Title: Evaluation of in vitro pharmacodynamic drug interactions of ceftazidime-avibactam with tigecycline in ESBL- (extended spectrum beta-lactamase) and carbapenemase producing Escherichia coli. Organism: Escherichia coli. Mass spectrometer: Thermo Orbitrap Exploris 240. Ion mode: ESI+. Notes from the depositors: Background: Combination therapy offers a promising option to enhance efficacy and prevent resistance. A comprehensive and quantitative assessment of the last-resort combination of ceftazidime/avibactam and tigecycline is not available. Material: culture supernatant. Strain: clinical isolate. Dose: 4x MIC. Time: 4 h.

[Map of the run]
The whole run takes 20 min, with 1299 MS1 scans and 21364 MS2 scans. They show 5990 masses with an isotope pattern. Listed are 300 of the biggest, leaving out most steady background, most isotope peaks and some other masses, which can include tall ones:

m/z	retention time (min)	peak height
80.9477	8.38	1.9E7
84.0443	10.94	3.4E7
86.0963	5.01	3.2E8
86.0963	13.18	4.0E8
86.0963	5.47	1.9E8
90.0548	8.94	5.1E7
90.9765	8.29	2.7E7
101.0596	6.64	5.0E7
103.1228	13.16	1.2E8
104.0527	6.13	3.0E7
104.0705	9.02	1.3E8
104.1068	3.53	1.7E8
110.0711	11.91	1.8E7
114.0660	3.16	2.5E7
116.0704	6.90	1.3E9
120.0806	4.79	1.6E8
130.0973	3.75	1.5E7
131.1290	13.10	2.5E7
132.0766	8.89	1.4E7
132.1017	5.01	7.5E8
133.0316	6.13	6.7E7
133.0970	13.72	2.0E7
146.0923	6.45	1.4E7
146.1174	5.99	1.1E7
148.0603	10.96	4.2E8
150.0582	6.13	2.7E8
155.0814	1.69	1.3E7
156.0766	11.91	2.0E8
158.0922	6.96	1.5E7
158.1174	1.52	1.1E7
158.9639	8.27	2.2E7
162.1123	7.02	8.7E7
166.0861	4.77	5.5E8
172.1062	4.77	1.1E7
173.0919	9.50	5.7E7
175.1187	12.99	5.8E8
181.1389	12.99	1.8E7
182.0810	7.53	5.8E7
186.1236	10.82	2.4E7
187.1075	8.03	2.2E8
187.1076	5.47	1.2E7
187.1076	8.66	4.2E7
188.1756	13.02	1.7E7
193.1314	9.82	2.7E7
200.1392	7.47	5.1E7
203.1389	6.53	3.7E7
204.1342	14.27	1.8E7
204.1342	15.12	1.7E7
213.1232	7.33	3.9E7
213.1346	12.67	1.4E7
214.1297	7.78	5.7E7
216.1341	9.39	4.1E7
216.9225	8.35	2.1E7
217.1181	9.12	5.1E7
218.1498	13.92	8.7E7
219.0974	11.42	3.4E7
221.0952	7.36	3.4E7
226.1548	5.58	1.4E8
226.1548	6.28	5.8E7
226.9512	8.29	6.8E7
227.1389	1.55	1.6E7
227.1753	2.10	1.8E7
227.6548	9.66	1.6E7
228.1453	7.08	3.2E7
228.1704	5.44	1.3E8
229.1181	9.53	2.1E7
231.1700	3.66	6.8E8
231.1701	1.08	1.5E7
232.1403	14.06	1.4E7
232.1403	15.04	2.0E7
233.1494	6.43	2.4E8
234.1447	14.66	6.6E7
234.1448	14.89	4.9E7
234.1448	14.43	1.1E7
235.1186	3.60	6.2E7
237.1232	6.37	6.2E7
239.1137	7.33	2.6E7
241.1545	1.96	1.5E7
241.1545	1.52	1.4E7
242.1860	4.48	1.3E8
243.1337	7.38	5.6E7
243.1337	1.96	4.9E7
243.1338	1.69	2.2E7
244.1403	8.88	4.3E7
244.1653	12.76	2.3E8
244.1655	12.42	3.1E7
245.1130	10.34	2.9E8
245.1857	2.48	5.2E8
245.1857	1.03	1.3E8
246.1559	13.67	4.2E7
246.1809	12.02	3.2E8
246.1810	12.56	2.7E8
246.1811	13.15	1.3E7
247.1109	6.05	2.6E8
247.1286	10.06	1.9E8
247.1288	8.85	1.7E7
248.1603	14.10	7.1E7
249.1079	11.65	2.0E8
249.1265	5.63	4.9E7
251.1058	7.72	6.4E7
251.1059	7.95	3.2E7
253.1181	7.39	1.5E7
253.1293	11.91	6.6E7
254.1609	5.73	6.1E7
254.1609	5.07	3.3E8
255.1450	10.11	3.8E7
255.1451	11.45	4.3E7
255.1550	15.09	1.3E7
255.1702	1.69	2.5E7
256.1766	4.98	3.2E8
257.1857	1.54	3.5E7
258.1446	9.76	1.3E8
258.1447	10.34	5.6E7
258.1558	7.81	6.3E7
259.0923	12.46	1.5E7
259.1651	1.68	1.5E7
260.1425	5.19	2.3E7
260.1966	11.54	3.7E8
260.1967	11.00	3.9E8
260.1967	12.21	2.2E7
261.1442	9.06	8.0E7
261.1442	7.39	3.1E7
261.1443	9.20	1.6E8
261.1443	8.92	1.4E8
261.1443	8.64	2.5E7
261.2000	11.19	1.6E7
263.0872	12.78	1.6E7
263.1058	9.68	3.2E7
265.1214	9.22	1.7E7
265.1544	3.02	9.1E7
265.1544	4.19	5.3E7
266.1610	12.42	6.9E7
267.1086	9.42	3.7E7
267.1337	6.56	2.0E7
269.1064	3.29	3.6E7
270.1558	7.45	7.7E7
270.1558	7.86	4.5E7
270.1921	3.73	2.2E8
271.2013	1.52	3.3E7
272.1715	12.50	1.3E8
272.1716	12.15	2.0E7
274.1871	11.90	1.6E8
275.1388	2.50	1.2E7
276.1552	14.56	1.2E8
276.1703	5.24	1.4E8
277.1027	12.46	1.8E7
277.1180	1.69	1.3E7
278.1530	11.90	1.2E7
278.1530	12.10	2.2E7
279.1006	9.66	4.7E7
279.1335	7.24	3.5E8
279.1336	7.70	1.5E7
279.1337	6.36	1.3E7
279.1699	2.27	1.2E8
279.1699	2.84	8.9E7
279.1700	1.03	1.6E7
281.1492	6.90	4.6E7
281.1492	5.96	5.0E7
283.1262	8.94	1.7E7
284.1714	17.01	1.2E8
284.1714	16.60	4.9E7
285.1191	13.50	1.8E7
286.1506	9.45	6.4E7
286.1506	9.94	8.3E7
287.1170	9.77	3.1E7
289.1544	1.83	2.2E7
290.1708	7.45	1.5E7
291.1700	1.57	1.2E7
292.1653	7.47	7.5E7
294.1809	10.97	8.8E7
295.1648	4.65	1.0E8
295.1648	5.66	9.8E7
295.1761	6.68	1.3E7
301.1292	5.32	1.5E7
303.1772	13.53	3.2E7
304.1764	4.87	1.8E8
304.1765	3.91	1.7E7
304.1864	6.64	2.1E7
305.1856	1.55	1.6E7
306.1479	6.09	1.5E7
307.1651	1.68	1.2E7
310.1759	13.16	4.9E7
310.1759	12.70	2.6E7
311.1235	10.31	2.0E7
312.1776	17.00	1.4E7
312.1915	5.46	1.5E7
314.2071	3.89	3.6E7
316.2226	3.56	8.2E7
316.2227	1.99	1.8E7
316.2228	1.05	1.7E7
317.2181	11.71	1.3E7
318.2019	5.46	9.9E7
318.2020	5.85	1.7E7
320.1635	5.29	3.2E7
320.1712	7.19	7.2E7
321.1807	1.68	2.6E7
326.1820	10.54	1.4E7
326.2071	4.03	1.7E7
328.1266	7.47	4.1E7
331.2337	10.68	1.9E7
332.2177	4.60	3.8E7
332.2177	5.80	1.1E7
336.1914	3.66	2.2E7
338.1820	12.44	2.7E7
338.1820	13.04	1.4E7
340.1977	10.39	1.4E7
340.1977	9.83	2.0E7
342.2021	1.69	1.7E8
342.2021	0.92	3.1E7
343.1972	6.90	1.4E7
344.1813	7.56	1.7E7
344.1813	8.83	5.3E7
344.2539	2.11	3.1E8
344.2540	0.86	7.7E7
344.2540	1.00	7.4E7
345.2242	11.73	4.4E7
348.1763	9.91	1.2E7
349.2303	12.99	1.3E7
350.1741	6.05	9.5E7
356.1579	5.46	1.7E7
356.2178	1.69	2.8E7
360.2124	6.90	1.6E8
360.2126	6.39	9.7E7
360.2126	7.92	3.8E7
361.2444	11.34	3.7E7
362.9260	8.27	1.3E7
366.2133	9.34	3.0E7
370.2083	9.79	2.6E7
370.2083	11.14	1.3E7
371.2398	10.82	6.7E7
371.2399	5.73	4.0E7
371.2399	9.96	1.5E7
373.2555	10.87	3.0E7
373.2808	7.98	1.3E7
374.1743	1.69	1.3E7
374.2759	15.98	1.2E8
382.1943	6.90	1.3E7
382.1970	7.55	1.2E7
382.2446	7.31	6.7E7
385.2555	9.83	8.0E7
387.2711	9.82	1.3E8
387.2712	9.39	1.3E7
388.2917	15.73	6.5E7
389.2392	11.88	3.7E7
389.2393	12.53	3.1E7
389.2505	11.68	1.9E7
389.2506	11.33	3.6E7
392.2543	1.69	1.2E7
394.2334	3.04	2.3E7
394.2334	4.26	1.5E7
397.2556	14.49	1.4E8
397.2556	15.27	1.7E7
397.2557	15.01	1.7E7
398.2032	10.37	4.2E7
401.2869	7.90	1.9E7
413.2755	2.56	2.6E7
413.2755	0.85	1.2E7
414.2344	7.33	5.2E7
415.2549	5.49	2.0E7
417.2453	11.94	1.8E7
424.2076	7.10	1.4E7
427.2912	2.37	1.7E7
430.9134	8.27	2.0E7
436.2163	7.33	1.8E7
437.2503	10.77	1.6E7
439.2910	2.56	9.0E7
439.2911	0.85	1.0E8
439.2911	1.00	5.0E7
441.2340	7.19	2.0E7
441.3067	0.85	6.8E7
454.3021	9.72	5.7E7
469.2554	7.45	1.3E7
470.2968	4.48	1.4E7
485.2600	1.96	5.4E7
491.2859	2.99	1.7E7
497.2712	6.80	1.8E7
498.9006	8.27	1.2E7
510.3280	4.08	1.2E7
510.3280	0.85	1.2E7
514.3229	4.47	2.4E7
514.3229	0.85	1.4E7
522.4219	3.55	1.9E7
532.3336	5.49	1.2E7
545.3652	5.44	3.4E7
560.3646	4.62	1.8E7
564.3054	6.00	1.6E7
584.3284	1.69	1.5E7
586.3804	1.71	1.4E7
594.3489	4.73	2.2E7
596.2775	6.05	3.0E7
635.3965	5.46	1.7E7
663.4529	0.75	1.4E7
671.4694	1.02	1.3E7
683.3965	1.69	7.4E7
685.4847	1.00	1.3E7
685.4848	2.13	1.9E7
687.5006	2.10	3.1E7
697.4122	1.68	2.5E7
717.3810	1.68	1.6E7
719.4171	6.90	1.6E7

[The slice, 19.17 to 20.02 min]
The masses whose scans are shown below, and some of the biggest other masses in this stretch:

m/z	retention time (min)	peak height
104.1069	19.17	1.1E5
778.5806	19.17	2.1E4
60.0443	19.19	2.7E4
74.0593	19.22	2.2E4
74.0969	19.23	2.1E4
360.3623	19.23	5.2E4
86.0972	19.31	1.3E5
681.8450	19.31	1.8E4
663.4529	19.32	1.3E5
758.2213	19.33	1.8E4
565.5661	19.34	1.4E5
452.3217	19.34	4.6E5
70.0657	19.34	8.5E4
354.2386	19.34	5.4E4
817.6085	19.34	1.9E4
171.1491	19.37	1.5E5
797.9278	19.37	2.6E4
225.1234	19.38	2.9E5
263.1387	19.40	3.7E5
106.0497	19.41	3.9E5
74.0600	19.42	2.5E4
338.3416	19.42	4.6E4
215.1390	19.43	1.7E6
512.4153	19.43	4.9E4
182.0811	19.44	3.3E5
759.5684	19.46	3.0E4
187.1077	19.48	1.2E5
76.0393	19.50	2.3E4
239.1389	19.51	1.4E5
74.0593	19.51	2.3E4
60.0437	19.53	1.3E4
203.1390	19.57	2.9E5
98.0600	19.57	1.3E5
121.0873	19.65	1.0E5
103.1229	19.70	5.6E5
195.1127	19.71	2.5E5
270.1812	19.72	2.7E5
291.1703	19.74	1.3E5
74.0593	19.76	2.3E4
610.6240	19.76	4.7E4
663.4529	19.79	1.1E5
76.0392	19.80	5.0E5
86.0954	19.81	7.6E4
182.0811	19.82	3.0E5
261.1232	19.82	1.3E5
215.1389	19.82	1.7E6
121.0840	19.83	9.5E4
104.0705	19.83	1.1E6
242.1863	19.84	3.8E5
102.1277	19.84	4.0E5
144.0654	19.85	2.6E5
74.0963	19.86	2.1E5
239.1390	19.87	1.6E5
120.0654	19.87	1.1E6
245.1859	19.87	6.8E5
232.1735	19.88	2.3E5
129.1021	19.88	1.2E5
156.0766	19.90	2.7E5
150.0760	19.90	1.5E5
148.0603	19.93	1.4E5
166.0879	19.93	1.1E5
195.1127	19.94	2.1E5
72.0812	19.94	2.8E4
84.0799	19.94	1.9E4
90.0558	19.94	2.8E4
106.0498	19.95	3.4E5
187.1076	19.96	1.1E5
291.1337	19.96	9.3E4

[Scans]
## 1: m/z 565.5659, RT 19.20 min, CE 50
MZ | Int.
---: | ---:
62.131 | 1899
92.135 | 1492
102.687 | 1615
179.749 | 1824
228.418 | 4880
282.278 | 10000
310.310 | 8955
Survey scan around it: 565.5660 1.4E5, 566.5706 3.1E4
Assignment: C36H73N2O2+; most likely C36H72N2O2 as [M+H]+. No structure assigned.

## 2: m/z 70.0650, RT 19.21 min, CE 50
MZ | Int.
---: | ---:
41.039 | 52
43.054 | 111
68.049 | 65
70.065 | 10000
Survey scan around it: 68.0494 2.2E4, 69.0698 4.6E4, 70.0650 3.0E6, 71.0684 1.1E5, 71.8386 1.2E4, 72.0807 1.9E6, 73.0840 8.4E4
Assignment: Ion formula C4H8N+; adduct and structure open. May be an in-source fragment.
Peak assignments: m/z 41.039 C3H5+ loss of CH3N | m/z 43.054 C3H7+ loss of HCN | m/z 70.065 precursor

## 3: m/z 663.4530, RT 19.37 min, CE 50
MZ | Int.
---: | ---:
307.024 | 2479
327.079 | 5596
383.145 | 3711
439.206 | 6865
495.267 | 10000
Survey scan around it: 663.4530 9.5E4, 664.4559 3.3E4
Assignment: Ion formula C42H64O4P+; adduct and structure open.

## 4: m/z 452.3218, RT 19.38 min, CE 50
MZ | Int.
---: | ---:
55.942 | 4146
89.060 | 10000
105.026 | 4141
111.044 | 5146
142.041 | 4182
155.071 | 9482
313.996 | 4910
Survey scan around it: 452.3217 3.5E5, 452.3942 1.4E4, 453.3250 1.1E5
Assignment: Ion formula probably C22H46NO8+.
Structure candidates for C22H42O8 [M+NH4]+, most likely first: CCCCCCCCCCCC(=O)OCC(O)C1OCC(OCCO)C1OCCO: 0.49 | Bis[2-(2-butoxyethoxy)ethyl] hexandioate, CCCCOCCOCCOC(=O)CCCCC(=O)OCCOCCOCCCC: 0.04 | other: 0.47
Peak assignments: m/z 89.060 C4H9O2+ | m/z 111.044 C6H7O2+ | m/z 142.041 C10H6O+• | m/z 155.071 C8H11O3+

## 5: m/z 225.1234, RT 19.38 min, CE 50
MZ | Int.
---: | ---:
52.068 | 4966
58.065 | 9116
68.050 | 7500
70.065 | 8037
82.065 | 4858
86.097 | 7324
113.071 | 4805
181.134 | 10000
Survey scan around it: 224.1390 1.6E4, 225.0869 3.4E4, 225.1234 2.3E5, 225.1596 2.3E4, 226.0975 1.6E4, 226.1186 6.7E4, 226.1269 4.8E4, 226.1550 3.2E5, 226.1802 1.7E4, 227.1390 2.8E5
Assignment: Ion formula probably C11H17N2O3+.
Peak assignments: m/z 58.065 C3H8N+ | m/z 68.050 C4H6N+ | m/z 70.065 C4H8N+ | m/z 82.065 C5H8N+ | m/z 86.097 C5H12N+ | m/z 113.071 C5H9N2O+ | m/z 181.134 C10H17N2O+ loss of CO2

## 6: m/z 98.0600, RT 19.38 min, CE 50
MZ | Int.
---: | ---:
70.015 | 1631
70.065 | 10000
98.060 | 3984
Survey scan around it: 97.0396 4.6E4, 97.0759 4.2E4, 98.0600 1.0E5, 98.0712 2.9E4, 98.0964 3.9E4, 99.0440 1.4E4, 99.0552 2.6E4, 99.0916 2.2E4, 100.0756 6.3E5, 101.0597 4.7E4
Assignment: C5H8NO+; most likely C5H7NO as [M+H]+. No structure assigned. This scan alone may not settle the call.
Structure candidates for C5H9NO2 [M+H-H2O]+, most likely first: Proline, O=C(O)C1CCCN1: 0.19 | other: 0.81
Peak assignments: m/z 70.065 C4H8N+ loss of CO | m/z 98.060 precursor

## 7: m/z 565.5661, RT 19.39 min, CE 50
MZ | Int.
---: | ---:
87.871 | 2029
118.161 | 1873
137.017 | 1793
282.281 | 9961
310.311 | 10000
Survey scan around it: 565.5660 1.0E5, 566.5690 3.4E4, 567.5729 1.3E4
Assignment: Ion formula probably C36H73N2O2+.

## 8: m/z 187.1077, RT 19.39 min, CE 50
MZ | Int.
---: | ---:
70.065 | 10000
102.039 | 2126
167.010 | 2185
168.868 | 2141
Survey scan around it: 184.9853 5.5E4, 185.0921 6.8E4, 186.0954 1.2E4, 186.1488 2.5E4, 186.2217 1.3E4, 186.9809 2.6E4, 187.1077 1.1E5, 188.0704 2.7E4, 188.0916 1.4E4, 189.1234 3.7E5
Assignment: C8H15N2O3+; most likely C8H14N2O3 as [M+H]+. No structure assigned. Likely class: Carboxylic acids and derivatives.
Structure candidates for C8H14N2O3 [M+H]+, most likely first: Alanyl-proline, CC(N)C(=O)N1CCCC1C(=O)O: 0.35 | Methyl prolylglycinate, COC(=O)CNC(=O)C1CCCN1: 0.04 | other: 0.61
Peak assignments: m/z 70.065 C4H8N+

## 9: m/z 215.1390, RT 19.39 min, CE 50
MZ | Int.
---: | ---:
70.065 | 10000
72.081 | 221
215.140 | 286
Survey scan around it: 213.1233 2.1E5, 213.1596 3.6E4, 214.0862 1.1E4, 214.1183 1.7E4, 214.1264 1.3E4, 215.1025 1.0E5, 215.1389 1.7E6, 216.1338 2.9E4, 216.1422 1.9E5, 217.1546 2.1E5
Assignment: [M+H]+ of C10H18N2O3; probably H-Pro-Val-OH, CC(C)C(NC(=O)C1CCCN1)C(=O)O or a near isomer. Likely class: Carboxylic acids and derivatives.
Peak assignments: m/z 70.065 C4H8N+ | m/z 215.140 precursor

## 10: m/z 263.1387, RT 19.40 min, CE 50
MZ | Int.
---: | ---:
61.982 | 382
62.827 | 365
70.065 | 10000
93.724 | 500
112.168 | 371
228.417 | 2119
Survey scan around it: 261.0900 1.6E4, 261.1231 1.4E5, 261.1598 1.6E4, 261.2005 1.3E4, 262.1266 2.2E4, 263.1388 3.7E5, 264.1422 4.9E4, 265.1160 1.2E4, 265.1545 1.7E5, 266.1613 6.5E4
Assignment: C14H19N2O3+; most likely C14H18N2O3 as [M+H]+. No structure assigned. Likely class: Carboxylic acids and derivatives. This scan alone may not settle the call.
Structure candidates for C14H18N2O3 [M+H]+, most likely first: Prolylyphenylalanine, O=C(O)C(Cc1ccccc1)NC(=O)C1CCCN1: 0.24 | other: 0.76
Peak assignments: m/z 70.065 C4H8N+

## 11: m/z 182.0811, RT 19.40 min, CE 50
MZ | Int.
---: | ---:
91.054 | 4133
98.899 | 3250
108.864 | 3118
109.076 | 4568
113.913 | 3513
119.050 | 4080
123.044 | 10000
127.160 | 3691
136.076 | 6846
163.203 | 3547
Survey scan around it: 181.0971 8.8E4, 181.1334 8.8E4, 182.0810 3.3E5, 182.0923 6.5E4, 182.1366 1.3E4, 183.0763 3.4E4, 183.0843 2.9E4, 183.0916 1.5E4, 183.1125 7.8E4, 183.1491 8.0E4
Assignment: [M+H]+ of C9H11NO3; a weak lead is Tyrosine, NC(Cc1ccc(O)cc1)C(=O)O or something close to it. Likely class: Carboxylic acids and derivatives. This scan alone may not settle the call.
Structure candidates for C9H11NO3 [M+H]+, most likely first: Tyrosine, NC(Cc1ccc(O)cc1)C(=O)O: 0.39 | 3-Hydroxyphenylalanine, NC(Cc1cccc(O)c1)C(=O)O: 0.04 | o-Tyrosine, NC(Cc1ccccc1O)C(=O)O: 0.03 | other: 0.54
Peak assignments: m/z 91.054 C7H7+ loss of C2H5NO3 | m/z 119.050 C8H7O+ loss of CH5NO2 | m/z 123.044 C7H7O2+ loss of C2H5NO | m/z 136.076 C8H10NO+ loss of CH2O2

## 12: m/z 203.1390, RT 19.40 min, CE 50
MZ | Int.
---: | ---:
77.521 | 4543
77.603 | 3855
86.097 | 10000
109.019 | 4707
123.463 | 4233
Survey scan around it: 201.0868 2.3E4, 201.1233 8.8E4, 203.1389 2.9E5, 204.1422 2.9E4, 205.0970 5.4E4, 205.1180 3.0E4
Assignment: Ion formula C9H19N2O3+; adduct and structure open. This scan alone may not settle the call. Some main peaks are unassigned, so the spectrum may be mixed.

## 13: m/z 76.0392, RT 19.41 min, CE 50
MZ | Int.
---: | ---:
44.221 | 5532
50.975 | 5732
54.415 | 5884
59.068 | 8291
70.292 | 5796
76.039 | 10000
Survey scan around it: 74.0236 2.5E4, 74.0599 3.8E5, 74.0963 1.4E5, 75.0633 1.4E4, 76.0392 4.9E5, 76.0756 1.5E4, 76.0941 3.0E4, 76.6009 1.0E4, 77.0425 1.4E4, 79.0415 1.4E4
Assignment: Ion formula probably C2H6NO2+. This scan alone may not settle the call. Some main peaks are unassigned, so the spectrum may be mixed.

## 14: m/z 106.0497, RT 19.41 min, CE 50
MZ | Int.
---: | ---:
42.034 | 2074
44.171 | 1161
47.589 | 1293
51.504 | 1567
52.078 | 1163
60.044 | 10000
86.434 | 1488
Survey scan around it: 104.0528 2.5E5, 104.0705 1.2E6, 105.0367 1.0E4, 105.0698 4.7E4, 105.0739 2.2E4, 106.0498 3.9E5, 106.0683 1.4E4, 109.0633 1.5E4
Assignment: C3H8NO3+; most likely C3H7NO3 as [M+H]+. No structure assigned. Likely class: Carboxylic acids and derivatives.
Structure candidates for C3H7NO3 [M+H]+, most likely first: SERINE, NC(CO)C(=O)O: 0.34 | other: 0.66
Peak assignments: m/z 42.034 C2H4N+ loss of CH2O2 + H2O | m/z 60.044 C2H6NO+ loss of CH2O2

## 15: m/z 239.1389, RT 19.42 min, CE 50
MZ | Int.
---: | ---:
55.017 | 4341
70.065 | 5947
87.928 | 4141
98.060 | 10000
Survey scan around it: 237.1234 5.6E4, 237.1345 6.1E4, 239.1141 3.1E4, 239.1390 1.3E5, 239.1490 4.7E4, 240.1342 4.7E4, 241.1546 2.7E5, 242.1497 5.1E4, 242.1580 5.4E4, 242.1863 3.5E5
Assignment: C12H19N2O3+; most likely C12H18N2O3 as [M+H]+. No structure assigned.
Peak assignments: m/z 55.017 C3H3O+ | m/z 70.065 C4H8N+ | m/z 98.060 C5H8NO+

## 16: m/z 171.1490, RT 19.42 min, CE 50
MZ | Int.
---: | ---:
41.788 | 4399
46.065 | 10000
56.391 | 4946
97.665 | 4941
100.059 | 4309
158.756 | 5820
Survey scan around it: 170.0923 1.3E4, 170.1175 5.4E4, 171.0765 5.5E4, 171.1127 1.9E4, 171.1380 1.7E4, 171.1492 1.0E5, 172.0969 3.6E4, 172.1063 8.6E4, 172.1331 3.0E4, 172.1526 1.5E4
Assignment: Ion formula C9H19N2O+; adduct and structure open. This scan alone may not settle the call. Some main peaks are unassigned, so the spectrum may be mixed.

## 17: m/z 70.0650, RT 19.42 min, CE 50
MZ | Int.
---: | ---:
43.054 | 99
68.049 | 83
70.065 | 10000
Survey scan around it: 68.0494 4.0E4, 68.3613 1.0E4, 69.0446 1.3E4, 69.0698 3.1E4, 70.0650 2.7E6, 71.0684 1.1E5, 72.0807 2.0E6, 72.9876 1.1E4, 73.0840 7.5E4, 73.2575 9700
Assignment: Ion formula C4H8N+; adduct and structure open. May be an in-source fragment.
Peak assignments: m/z 43.054 C3H7+ loss of HCN | m/z 70.065 precursor

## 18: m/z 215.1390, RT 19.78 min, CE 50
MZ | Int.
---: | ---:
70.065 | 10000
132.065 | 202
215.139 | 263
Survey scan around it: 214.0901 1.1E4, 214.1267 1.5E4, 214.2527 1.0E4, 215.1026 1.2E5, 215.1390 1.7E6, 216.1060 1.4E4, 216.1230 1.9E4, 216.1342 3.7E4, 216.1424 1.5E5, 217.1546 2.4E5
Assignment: [M+H]+ of C10H18N2O3; probably H-Pro-Val-OH, CC(C)C(NC(=O)C1CCCN1)C(=O)O or a near isomer. Likely class: Carboxylic acids and derivatives.
Peak assignments: m/z 70.065 C4H8N+ | m/z 215.139 precursor

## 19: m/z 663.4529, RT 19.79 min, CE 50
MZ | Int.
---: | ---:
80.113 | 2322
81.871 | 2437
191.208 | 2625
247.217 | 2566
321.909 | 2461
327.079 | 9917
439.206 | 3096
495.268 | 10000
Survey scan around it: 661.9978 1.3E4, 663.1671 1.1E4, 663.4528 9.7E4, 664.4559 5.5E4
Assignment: Ion formula C42H64O4P+; adduct and structure open. This scan alone may not settle the call.

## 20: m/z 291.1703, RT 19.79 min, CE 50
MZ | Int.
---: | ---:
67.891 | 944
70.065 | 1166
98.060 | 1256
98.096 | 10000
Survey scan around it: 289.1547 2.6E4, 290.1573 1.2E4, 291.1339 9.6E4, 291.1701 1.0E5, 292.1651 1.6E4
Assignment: [M+H]+ of C16H22N2O3; a weak lead is ethyl piperidinoacetylaminobenzoate, CCOC(=O)c1ccc(NC(=O)CN2CCCCC2)cc1 or something close to it. Likely class: Benzene and substituted derivatives.
Structure candidates for C16H22N2O3 [M+H]+, most likely first: ethyl piperidinoacetylaminobenzoate, CCOC(=O)c1ccc(NC(=O)CN2CCCCC2)cc1: 0.42 | CN1CCCCC1C(=O)NC(Cc1ccccc1)C(=O)O: 0.05 | other: 0.53
Peak assignments: m/z 70.065 C4H8N+ | m/z 98.060 C5H8NO+ | m/z 98.096 C6H12N+

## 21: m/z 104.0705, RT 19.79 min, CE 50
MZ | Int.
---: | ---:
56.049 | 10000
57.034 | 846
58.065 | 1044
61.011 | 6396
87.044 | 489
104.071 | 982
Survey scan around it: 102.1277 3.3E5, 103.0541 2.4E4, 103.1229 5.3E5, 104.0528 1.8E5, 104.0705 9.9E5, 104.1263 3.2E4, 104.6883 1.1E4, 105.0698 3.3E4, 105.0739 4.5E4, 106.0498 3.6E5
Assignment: C4H10NO2+; most likely C4H9NO2 as [M+H]+. No structure assigned.
Structure candidates for C4H9NO2 [M+H]+, most likely first: (3-aminooxetan-3-yl)methanol, NC1(CO)COC1: 0.11 | other: 0.89
Peak assignments: m/z 56.049 C3H6N+ loss of CH4O2 | m/z 57.034 C3H5O+ loss of CH5NO | m/z 58.065 C3H8N+ loss of CH2O2 | m/z 87.044 C4H7O2+ loss of NH3 | m/z 104.071 precursor

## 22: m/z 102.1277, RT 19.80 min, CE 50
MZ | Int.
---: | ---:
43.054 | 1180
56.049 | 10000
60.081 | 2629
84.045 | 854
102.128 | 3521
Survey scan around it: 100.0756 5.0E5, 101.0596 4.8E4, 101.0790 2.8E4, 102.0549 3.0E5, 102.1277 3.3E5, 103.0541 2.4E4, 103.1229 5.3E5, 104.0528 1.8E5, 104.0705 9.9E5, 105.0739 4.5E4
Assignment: C6H16N+; most likely C6H15N as [M+H]+. No structure assigned.

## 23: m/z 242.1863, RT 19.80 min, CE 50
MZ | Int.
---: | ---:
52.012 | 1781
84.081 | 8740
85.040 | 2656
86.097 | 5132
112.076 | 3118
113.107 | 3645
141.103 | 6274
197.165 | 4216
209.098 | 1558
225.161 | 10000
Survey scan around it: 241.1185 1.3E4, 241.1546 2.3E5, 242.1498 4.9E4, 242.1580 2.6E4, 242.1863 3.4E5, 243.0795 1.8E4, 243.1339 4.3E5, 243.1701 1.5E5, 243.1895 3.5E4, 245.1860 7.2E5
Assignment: C12H24N3O2+; most likely C12H23N3O2 as [M+H]+. No structure assigned.
Structure candidates for C12H23N3O2 [M+H]+, most likely first: 3-(4-aminobutyl)-6-(2-methylpropyl)piperazine-2,5-dione, CC(C)CC1NC(=O)C(CCCCN)NC1=O: 0.34 | 3-(4-aminobutyl)-6-[(2S)-butan-2-yl]piperazine-2,5-dione, CCC(C)C1NC(=O)C(CCCCN)NC1=O (in silico): 0.12 | other: 0.54
Peak assignments: m/z 84.081 C5H10N+ | m/z 85.040 C3H5N2O+ | m/z 86.097 C5H12N+ | m/z 112.076 C6H10NO+ | m/z 113.107 C6H13N2+ | m/z 141.103 C7H13N2O+ | m/z 197.165 C11H21N2O+ loss of CH3NO | m/z 225.161 C12H21N2O2+ loss of NH3

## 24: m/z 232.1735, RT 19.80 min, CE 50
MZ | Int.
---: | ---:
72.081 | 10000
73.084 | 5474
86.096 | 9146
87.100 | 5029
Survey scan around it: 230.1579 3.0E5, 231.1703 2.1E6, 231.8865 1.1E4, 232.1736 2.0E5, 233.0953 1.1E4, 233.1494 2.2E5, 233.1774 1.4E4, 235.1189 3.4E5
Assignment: [M+H]+ of C11H22N2O3; a weak lead is ValylIsoleucine, CCC(C)C(NC(=O)C(N)C(C)C)C(=O)O or something close to it. Likely class: Carboxylic acids and derivatives. What was isolated is the M+1 isotope of that ion.

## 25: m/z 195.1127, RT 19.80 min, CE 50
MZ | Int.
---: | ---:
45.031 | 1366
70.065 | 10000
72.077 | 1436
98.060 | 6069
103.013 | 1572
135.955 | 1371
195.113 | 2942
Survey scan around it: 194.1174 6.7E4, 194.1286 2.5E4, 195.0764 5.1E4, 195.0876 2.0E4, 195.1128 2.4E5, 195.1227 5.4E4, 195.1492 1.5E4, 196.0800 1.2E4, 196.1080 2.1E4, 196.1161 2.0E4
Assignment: Ion formula probably C10H15N2O2+.
Peak assignments: m/z 70.065 C4H8N+ | m/z 98.060 C5H8NO+ loss of C5H7NO | m/z 195.113 precursor

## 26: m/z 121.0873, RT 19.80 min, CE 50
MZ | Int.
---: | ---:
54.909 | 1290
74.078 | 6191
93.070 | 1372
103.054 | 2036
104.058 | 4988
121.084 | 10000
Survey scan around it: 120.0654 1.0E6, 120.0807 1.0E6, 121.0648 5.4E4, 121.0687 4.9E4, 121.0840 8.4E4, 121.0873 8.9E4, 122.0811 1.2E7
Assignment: By mass alone: 93.070 C7H9+. The spectrum may be mixed.

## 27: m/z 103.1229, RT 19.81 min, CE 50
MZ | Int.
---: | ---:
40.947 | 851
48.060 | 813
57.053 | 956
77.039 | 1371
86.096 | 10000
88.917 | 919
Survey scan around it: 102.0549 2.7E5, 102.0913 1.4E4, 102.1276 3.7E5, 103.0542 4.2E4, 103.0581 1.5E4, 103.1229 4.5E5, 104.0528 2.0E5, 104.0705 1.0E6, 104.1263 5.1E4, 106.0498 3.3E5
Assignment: C5H15N2+; most likely C5H14N2 as [M+H]+. No structure assigned. Likely class: Organonitrogen compounds. This scan alone may not settle the call.
Structure candidates for C5H14N2 [M+H]+, most likely first: Cadaverine, NCCCCCN: 0.32 | Dimethylaminopropylamine, CN(C)CCCN: 0.07 | N-Isopropylethylenediamine, CC(C)NCCN: 0.05 | other: 0.56
Peak assignments: m/z 86.096 C5H12N+ loss of NH3

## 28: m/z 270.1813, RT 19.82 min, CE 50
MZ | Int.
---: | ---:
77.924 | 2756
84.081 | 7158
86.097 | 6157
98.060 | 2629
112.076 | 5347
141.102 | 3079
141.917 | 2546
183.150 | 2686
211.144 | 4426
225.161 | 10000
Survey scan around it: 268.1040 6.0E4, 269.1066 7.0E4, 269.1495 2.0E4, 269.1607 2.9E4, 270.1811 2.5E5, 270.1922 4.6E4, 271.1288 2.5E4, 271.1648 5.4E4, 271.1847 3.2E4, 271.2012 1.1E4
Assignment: Ion formula C13H24N3O3+; adduct and structure open. Likely class: Carboxylic acids and derivatives.
Peak assignments: m/z 84.081 C5H10N+ | m/z 86.097 C5H12N+ | m/z 98.060 C5H8NO+ | m/z 112.076 C6H10NO+ | m/z 141.102 C7H13N2O+ | m/z 183.150 C10H19N2O+ loss of C3H5NO2 | m/z 211.144 C11H19N2O2+ loss of C2H5NO

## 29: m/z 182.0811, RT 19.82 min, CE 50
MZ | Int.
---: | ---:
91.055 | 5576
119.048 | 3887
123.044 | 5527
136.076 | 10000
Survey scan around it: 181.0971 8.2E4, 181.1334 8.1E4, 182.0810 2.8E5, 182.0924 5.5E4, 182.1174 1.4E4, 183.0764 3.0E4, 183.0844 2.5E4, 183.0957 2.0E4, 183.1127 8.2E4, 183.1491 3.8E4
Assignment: [M+H]+ of C9H11NO3; a weak lead is Tyrosine, NC(Cc1ccc(O)cc1)C(=O)O or something close to it.
Structure candidates for C9H11NO3 [M+H]+, most likely first: Tyrosine, NC(Cc1ccc(O)cc1)C(=O)O: 0.43 | 3-Hydroxyphenylalanine, NC(Cc1cccc(O)c1)C(=O)O: 0.03 | o-Tyrosine, NC(Cc1ccccc1O)C(=O)O: 0.03 | other: 0.51
Peak assignments: m/z 91.055 C7H7+ loss of C2H5NO3 | m/z 119.048 C8H7O+ loss of CH5NO2 | m/z 123.044 C7H7O2+ loss of C2H5NO | m/z 136.076 C8H10NO+ loss of CH2O2

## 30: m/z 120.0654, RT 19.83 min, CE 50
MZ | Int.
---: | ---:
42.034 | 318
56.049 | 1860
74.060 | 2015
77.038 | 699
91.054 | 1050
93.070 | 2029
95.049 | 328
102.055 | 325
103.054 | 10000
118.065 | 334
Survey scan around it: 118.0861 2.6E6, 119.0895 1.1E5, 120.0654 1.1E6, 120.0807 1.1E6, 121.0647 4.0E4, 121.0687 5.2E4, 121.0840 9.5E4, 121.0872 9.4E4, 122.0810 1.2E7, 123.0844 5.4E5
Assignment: Ion formula C4H10NO3+; adduct and structure open.

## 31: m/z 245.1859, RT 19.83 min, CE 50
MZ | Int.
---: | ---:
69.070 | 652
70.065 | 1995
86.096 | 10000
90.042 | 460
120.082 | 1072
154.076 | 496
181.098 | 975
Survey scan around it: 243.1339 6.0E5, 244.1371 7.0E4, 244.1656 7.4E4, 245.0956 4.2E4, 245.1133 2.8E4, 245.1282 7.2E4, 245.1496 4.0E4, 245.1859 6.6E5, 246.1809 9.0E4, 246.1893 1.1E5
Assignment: [M+H]+ of C12H24N2O3; a weak lead is H-Leu-Ile-OH, CCC(C)C(NC(=O)C(N)CC(C)C)C(=O)O or something close to it. Likely class: Carboxylic acids and derivatives.
Peak assignments: m/z 69.070 C5H9+ | m/z 70.065 C4H8N+ | m/z 86.096 C5H12N+ | m/z 120.082 C8H10N+

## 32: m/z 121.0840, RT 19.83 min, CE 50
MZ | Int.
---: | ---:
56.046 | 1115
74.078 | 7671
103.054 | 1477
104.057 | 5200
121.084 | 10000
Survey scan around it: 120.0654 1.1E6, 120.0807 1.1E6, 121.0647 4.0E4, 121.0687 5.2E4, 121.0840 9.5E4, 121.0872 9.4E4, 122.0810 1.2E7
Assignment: Ion formula C8H10N+; adduct and structure open. What was isolated is the M+1 isotope of that ion. The spectrum may be mixed.

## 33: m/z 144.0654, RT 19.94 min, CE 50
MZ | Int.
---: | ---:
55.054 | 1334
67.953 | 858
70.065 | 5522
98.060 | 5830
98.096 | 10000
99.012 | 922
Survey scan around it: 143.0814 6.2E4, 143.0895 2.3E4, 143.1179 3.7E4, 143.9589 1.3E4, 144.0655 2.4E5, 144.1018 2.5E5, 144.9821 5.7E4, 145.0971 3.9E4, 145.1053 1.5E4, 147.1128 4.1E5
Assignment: C6H10NO3+; most likely C6H9NO3 as [M+H]+. No structure assigned. The spectrum may be mixed.
Peak assignments: m/z 55.054 C4H7+ loss of C2H3NO3 | m/z 70.065 C4H8N+ loss of C2H2O3 | m/z 98.060 C5H8NO+ loss of CH2O2

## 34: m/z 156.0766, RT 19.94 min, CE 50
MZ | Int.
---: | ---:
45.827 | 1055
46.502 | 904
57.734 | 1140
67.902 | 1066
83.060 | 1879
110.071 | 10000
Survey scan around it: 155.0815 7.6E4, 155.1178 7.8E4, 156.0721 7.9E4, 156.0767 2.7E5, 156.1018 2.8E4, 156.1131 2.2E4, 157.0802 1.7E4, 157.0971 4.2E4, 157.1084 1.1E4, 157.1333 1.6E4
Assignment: C6H10N3O2+; most likely C6H9N3O2 as [M+H]+. No structure assigned.
Structure candidates for C6H9N3O2 [M+H]+, most likely first: histidine, NC(Cc1c[nH]cn1)C(=O)O: 0.37 | other: 0.63
Peak assignments: m/z 83.060 C4H7N2+ loss of C2H3NO2 | m/z 110.071 C5H8N3+ loss of CH2O2

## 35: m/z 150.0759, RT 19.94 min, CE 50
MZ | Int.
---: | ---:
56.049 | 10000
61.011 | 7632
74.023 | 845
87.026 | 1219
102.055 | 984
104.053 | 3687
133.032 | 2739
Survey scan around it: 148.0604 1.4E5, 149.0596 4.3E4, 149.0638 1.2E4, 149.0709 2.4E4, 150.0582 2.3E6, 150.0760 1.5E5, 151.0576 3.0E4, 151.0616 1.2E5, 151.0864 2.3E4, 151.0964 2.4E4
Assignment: C5H12NO4+; most likely C5H11NO4 as [M+H]+. No structure assigned. Some main peaks are unassigned, so the spectrum may be mixed. The spectrum may be mixed.

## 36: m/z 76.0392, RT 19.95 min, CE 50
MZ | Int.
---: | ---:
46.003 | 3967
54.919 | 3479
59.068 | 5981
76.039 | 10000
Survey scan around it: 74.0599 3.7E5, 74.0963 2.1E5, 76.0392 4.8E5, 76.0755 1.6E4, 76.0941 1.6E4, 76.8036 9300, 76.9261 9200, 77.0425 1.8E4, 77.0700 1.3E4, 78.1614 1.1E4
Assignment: Ion formula probably C2H6NO2+.

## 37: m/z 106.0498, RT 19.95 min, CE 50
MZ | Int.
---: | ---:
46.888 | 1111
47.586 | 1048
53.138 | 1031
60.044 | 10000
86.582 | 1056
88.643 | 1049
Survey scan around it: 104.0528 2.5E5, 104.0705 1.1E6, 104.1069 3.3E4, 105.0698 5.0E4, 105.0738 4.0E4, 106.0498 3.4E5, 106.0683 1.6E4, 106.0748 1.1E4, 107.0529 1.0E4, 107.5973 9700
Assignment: C3H8NO3+; most likely C3H7NO3 as [M+H]+. No structure assigned. Likely class: Carboxylic acids and derivatives. This scan alone may not settle the call.
Structure candidates for C3H7NO3 [M+H]+, most likely first: SERINE, NC(CO)C(=O)O: 0.31 | other: 0.69
Peak assignments: m/z 60.044 C2H6NO+ loss of CH2O2

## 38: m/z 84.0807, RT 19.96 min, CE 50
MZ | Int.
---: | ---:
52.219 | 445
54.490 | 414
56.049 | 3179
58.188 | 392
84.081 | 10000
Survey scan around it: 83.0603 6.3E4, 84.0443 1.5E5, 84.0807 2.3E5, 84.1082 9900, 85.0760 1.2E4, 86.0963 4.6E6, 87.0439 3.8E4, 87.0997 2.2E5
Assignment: Ion formula C5H10N+; adduct and structure open. This scan alone may not settle the call.
Structure candidates for C5H9N [M+H]+, most likely first: Pentanenitrile, CCCCC#N: 0.09 | 2-Methylbutyronitrile, CCC(C)C#N: 0.05 | other: 0.86
Peak assignments: m/z 56.049 C3H6N+ loss of C2H4 | m/z 84.081 precursor

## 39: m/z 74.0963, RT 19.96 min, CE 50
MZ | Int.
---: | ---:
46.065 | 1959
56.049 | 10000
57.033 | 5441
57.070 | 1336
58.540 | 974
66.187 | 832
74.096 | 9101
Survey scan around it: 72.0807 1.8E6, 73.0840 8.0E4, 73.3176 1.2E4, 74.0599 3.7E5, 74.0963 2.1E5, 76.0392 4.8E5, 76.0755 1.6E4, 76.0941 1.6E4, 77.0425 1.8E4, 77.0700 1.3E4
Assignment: C4H12N+; most likely C4H11N as [M+H]+. No structure assigned. The spectrum may be mixed.

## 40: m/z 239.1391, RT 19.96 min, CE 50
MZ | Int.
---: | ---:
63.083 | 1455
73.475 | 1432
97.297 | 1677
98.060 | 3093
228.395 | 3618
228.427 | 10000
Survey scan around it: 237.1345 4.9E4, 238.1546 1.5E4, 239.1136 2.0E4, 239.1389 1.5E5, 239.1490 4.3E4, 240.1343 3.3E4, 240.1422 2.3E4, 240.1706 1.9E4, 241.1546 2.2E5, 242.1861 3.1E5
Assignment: Ion formula C12H19N2O3+; adduct and structure open. This scan alone may not settle the call. Some main peaks are unassigned, so the spectrum may be mixed.

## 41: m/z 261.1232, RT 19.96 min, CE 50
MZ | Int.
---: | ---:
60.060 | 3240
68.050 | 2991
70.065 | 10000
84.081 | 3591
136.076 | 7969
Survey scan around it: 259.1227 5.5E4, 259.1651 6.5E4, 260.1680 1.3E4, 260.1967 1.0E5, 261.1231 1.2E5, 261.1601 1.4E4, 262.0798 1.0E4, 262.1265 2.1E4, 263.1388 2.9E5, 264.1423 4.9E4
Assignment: [M+H]+ of C14H16N2O3; a weak lead is cyclo(tyrosyl-prolyl), O=C1NC(Cc2ccc(O)cc2)C(=O)N2CCCC12 or something close to it.
Structure candidates for C14H16N2O3 [M+H]+, most likely first: cyclo(tyrosyl-prolyl), O=C1NC(Cc2ccc(O)cc2)C(=O)N2CCCC12: 0.37 | other: 0.63
Peak assignments: m/z 68.050 C4H6N+ | m/z 70.065 C4H8N+ | m/z 84.081 C5H10N+ | m/z 136.076 C8H10NO+

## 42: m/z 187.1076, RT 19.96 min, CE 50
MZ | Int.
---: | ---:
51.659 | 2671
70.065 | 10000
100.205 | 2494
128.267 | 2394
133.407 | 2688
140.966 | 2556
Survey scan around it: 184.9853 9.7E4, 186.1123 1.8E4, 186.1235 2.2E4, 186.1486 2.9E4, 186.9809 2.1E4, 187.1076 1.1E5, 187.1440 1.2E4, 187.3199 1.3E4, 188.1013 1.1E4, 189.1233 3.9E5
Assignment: Ion formula C8H15N2O3+; adduct and structure open. This scan alone may not settle the call. Some main peaks are unassigned, so the spectrum may be mixed.

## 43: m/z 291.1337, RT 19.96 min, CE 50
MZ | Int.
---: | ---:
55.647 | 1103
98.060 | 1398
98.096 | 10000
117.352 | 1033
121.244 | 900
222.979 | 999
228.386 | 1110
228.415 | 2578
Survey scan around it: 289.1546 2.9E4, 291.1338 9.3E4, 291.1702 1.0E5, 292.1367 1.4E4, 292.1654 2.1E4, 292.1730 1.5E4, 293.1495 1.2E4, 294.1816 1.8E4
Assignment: Ion formula C15H19N2O4+; adduct and structure open. The spectrum may be mixed.
Peak assignments: m/z 98.060 C5H8NO+ | m/z 98.096 C6H12N+

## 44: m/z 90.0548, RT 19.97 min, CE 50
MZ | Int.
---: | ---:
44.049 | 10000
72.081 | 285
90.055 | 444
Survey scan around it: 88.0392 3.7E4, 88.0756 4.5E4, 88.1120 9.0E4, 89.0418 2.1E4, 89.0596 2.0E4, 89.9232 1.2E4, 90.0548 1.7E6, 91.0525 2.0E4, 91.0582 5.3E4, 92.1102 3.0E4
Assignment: Tentatively Alanine, CC(N)C(=O)O (C3H7NO2, [M+H]+). Likely class: Carboxylic acids and derivatives.
Structure candidates for C3H7NO2 [M+H]+, most likely first: Alanine, CC(N)C(=O)O: 0.51 | Sarcosine, CNCC(=O)O: 0.13 | other: 0.36
Peak assignments: m/z 44.049 C2H6N+ loss of CH2O2 | m/z 90.055 precursor

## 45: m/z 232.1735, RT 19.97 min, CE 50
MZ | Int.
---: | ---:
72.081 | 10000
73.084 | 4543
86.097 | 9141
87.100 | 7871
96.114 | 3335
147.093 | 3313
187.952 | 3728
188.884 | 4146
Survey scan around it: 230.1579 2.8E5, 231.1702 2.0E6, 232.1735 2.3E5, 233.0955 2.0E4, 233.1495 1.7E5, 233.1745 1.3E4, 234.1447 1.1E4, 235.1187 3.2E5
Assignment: Ion formula C11H23N2O3+; adduct and structure open. What was isolated is the M+1 isotope of that ion.

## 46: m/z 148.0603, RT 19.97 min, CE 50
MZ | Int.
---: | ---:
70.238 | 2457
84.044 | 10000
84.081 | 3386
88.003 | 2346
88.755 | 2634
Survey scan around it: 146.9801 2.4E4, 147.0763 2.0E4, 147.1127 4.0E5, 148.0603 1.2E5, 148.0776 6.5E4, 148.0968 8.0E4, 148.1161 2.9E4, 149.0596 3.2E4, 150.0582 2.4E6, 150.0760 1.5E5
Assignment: C5H10NO4+; most likely C5H9NO4 as [M+H]+. No structure assigned. The spectrum may be mixed.
Structure candidates for C5H9NO4 [M+H]+, most likely first: glutamic acid, NC(CCC(=O)O)C(=O)O: 0.43 | 4-Hydroxyglutamate semialdehyde, NC(CC(O)C=O)C(=O)O: 0.07 | other: 0.50
Peak assignments: m/z 84.044 C4H6NO+ loss of CH2O2 + H2O | m/z 88.003 C2H2NO3+ loss of C3H8O

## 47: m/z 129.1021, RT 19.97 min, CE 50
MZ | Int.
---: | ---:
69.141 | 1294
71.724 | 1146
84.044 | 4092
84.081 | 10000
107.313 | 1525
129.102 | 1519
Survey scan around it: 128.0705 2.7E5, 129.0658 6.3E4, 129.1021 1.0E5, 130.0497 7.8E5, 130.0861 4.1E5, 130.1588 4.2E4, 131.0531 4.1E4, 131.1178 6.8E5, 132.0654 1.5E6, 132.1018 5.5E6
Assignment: C6H13N2O+; most likely C6H12N2O as [M+H]+. No structure assigned.
Peak assignments: m/z 84.044 C4H6NO+ loss of C2H7N | m/z 84.081 C5H10N+ loss of CH3NO | m/z 129.102 precursor

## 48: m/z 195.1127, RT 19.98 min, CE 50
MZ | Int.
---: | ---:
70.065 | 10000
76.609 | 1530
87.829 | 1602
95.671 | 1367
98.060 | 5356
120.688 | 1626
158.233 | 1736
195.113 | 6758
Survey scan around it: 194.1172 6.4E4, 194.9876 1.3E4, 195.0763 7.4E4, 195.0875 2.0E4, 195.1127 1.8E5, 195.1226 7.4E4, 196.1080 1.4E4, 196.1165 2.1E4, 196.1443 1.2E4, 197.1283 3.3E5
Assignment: Ion formula C10H15N2O2+; adduct and structure open. The spectrum may be mixed.
Peak assignments: m/z 70.065 C4H8N+ | m/z 98.060 C5H8NO+ loss of C5H7NO | m/z 195.113 precursor

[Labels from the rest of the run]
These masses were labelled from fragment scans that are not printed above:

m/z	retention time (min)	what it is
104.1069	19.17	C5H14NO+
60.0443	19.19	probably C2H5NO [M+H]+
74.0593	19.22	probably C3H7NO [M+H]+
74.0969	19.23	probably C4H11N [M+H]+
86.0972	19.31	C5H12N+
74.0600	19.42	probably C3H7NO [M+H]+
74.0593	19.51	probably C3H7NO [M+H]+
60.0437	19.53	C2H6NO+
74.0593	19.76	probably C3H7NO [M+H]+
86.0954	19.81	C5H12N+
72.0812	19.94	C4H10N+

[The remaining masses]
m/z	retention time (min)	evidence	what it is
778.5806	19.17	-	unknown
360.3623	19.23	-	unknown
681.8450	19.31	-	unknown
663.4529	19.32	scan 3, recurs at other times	probably C42H64O4P+ (perhaps background, or a peak's tail)
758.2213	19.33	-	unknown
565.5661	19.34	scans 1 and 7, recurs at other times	probably C36H72N2O2 [M+H]+ (perhaps background, or a peak's tail)
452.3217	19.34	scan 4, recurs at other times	tentatively C22H46NO8+ (perhaps background, or a peak's tail)
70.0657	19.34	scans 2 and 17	C4H8N+
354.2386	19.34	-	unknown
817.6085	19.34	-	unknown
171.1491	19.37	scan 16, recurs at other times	probably C9H19N2O+ (the spectrum may be mixed) (perhaps background, or a peak's tail)
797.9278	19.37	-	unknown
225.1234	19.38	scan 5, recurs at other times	tentatively C11H17N2O3+ (perhaps background, or a peak's tail)
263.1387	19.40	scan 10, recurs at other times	probably C14H18N2O3 [M+H]+ (perhaps background, or a peak's tail)
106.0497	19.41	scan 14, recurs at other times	probably C3H7NO3 [M+H]+ (perhaps background, or a peak's tail)
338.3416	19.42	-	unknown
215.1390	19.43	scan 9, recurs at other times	likely H-Pro-Val-OH or an isomer, C10H18N2O3 [M+H]+ (perhaps background, or a peak's tail)
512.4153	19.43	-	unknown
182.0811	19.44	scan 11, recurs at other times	tentatively Tyrosine or an isomer, C9H11NO3 [M+H]+ (perhaps background, or a peak's tail)
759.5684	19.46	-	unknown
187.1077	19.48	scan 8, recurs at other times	probably C8H14N2O3 [M+H]+ (perhaps background, or a peak's tail)
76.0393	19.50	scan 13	tentatively C2H6NO2+ (the spectrum may be mixed)
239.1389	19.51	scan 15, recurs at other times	probably C12H18N2O3 [M+H]+ (perhaps background, or a peak's tail)
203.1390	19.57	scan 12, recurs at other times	probably C9H19N2O3+ (the spectrum may be mixed) (perhaps background, or a peak's tail)
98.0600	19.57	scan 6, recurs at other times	probably C5H7NO [M+H]+ (perhaps background, or a peak's tail)
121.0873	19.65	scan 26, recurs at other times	unknown (perhaps background, or a peak's tail)
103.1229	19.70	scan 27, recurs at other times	probably C5H14N2 [M+H]+ (perhaps background, or a peak's tail)
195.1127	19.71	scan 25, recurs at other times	tentatively C10H15N2O2+ (perhaps background, or a peak's tail)
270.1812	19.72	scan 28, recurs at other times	C13H24N3O3+ (perhaps background, or a peak's tail)
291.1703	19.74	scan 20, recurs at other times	tentatively ethyl piperidinoacetylaminobenzoate or an isomer, C16H22N2O3 [M+H]+ (perhaps background, or a peak's tail)
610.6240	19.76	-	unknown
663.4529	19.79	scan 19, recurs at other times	probably C42H64O4P+ (perhaps background, or a peak's tail)
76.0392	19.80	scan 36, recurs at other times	tentatively C2H6NO2+ (perhaps background, or a peak's tail)
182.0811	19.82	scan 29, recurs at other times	tentatively Tyrosine or an isomer, C9H11NO3 [M+H]+ (perhaps background, or a peak's tail)
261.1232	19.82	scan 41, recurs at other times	tentatively cyclo(tyrosyl-prolyl) or an isomer, C14H16N2O3 [M+H]+ (perhaps background, or a peak's tail)
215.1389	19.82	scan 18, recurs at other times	likely H-Pro-Val-OH or an isomer, C10H18N2O3 [M+H]+ (perhaps background, or a peak's tail)
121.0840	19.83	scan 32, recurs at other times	perhaps an isotope peak of C8H10N+ (perhaps background, or a peak's tail)
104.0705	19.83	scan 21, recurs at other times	probably C4H9NO2 [M+H]+ (perhaps background, or a peak's tail)
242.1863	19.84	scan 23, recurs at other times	probably C12H23N3O2 [M+H]+ (perhaps background, or a peak's tail)
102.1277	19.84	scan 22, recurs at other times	probably C6H15N [M+H]+ (perhaps background, or a peak's tail)
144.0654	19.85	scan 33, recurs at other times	probably C6H9NO3 [M+H]+ (the spectrum may be mixed) (perhaps background, or a peak's tail)
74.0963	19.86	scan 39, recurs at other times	probably C4H11N [M+H]+ (the spectrum may be mixed) (perhaps background, or a peak's tail)
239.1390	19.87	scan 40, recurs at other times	probably C12H19N2O3+ (the spectrum may be mixed) (perhaps background, or a peak's tail)
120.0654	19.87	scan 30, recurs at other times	probably C4H10NO3+ (perhaps background, or a peak's tail)
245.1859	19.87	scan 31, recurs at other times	tentatively H-Leu-Ile-OH or an isomer, C12H24N2O3 [M+H]+ (perhaps background, or a peak's tail)
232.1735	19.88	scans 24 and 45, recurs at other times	perhaps an isotope peak of C11H23N2O3+ (perhaps background, or a peak's tail)
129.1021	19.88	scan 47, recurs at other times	probably C6H12N2O [M+H]+ (perhaps background, or a peak's tail)
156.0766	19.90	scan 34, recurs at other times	probably C6H9N3O2 [M+H]+ (perhaps background, or a peak's tail)
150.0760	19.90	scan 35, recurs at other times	probably C5H11NO4 [M+H]+ (the spectrum may be mixed) (perhaps background, or a peak's tail)
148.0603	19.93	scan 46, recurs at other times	probably C5H9NO4 [M+H]+ (the spectrum may be mixed) (perhaps background, or a peak's tail)
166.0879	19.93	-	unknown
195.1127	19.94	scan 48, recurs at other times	C10H15N2O2+ (the spectrum may be mixed) (perhaps background, or a peak's tail)
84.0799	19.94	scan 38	probably C5H10N+
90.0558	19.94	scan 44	tentatively Alanine, C3H7NO2 [M+H]+
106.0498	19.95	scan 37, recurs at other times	probably C3H7NO3 [M+H]+ (perhaps background, or a peak's tail)
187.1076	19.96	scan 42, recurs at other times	probably C8H15N2O3+ (the spectrum may be mixed) (perhaps background, or a peak's tail)
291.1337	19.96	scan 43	C15H19N2O4+ (the spectrum may be mixed)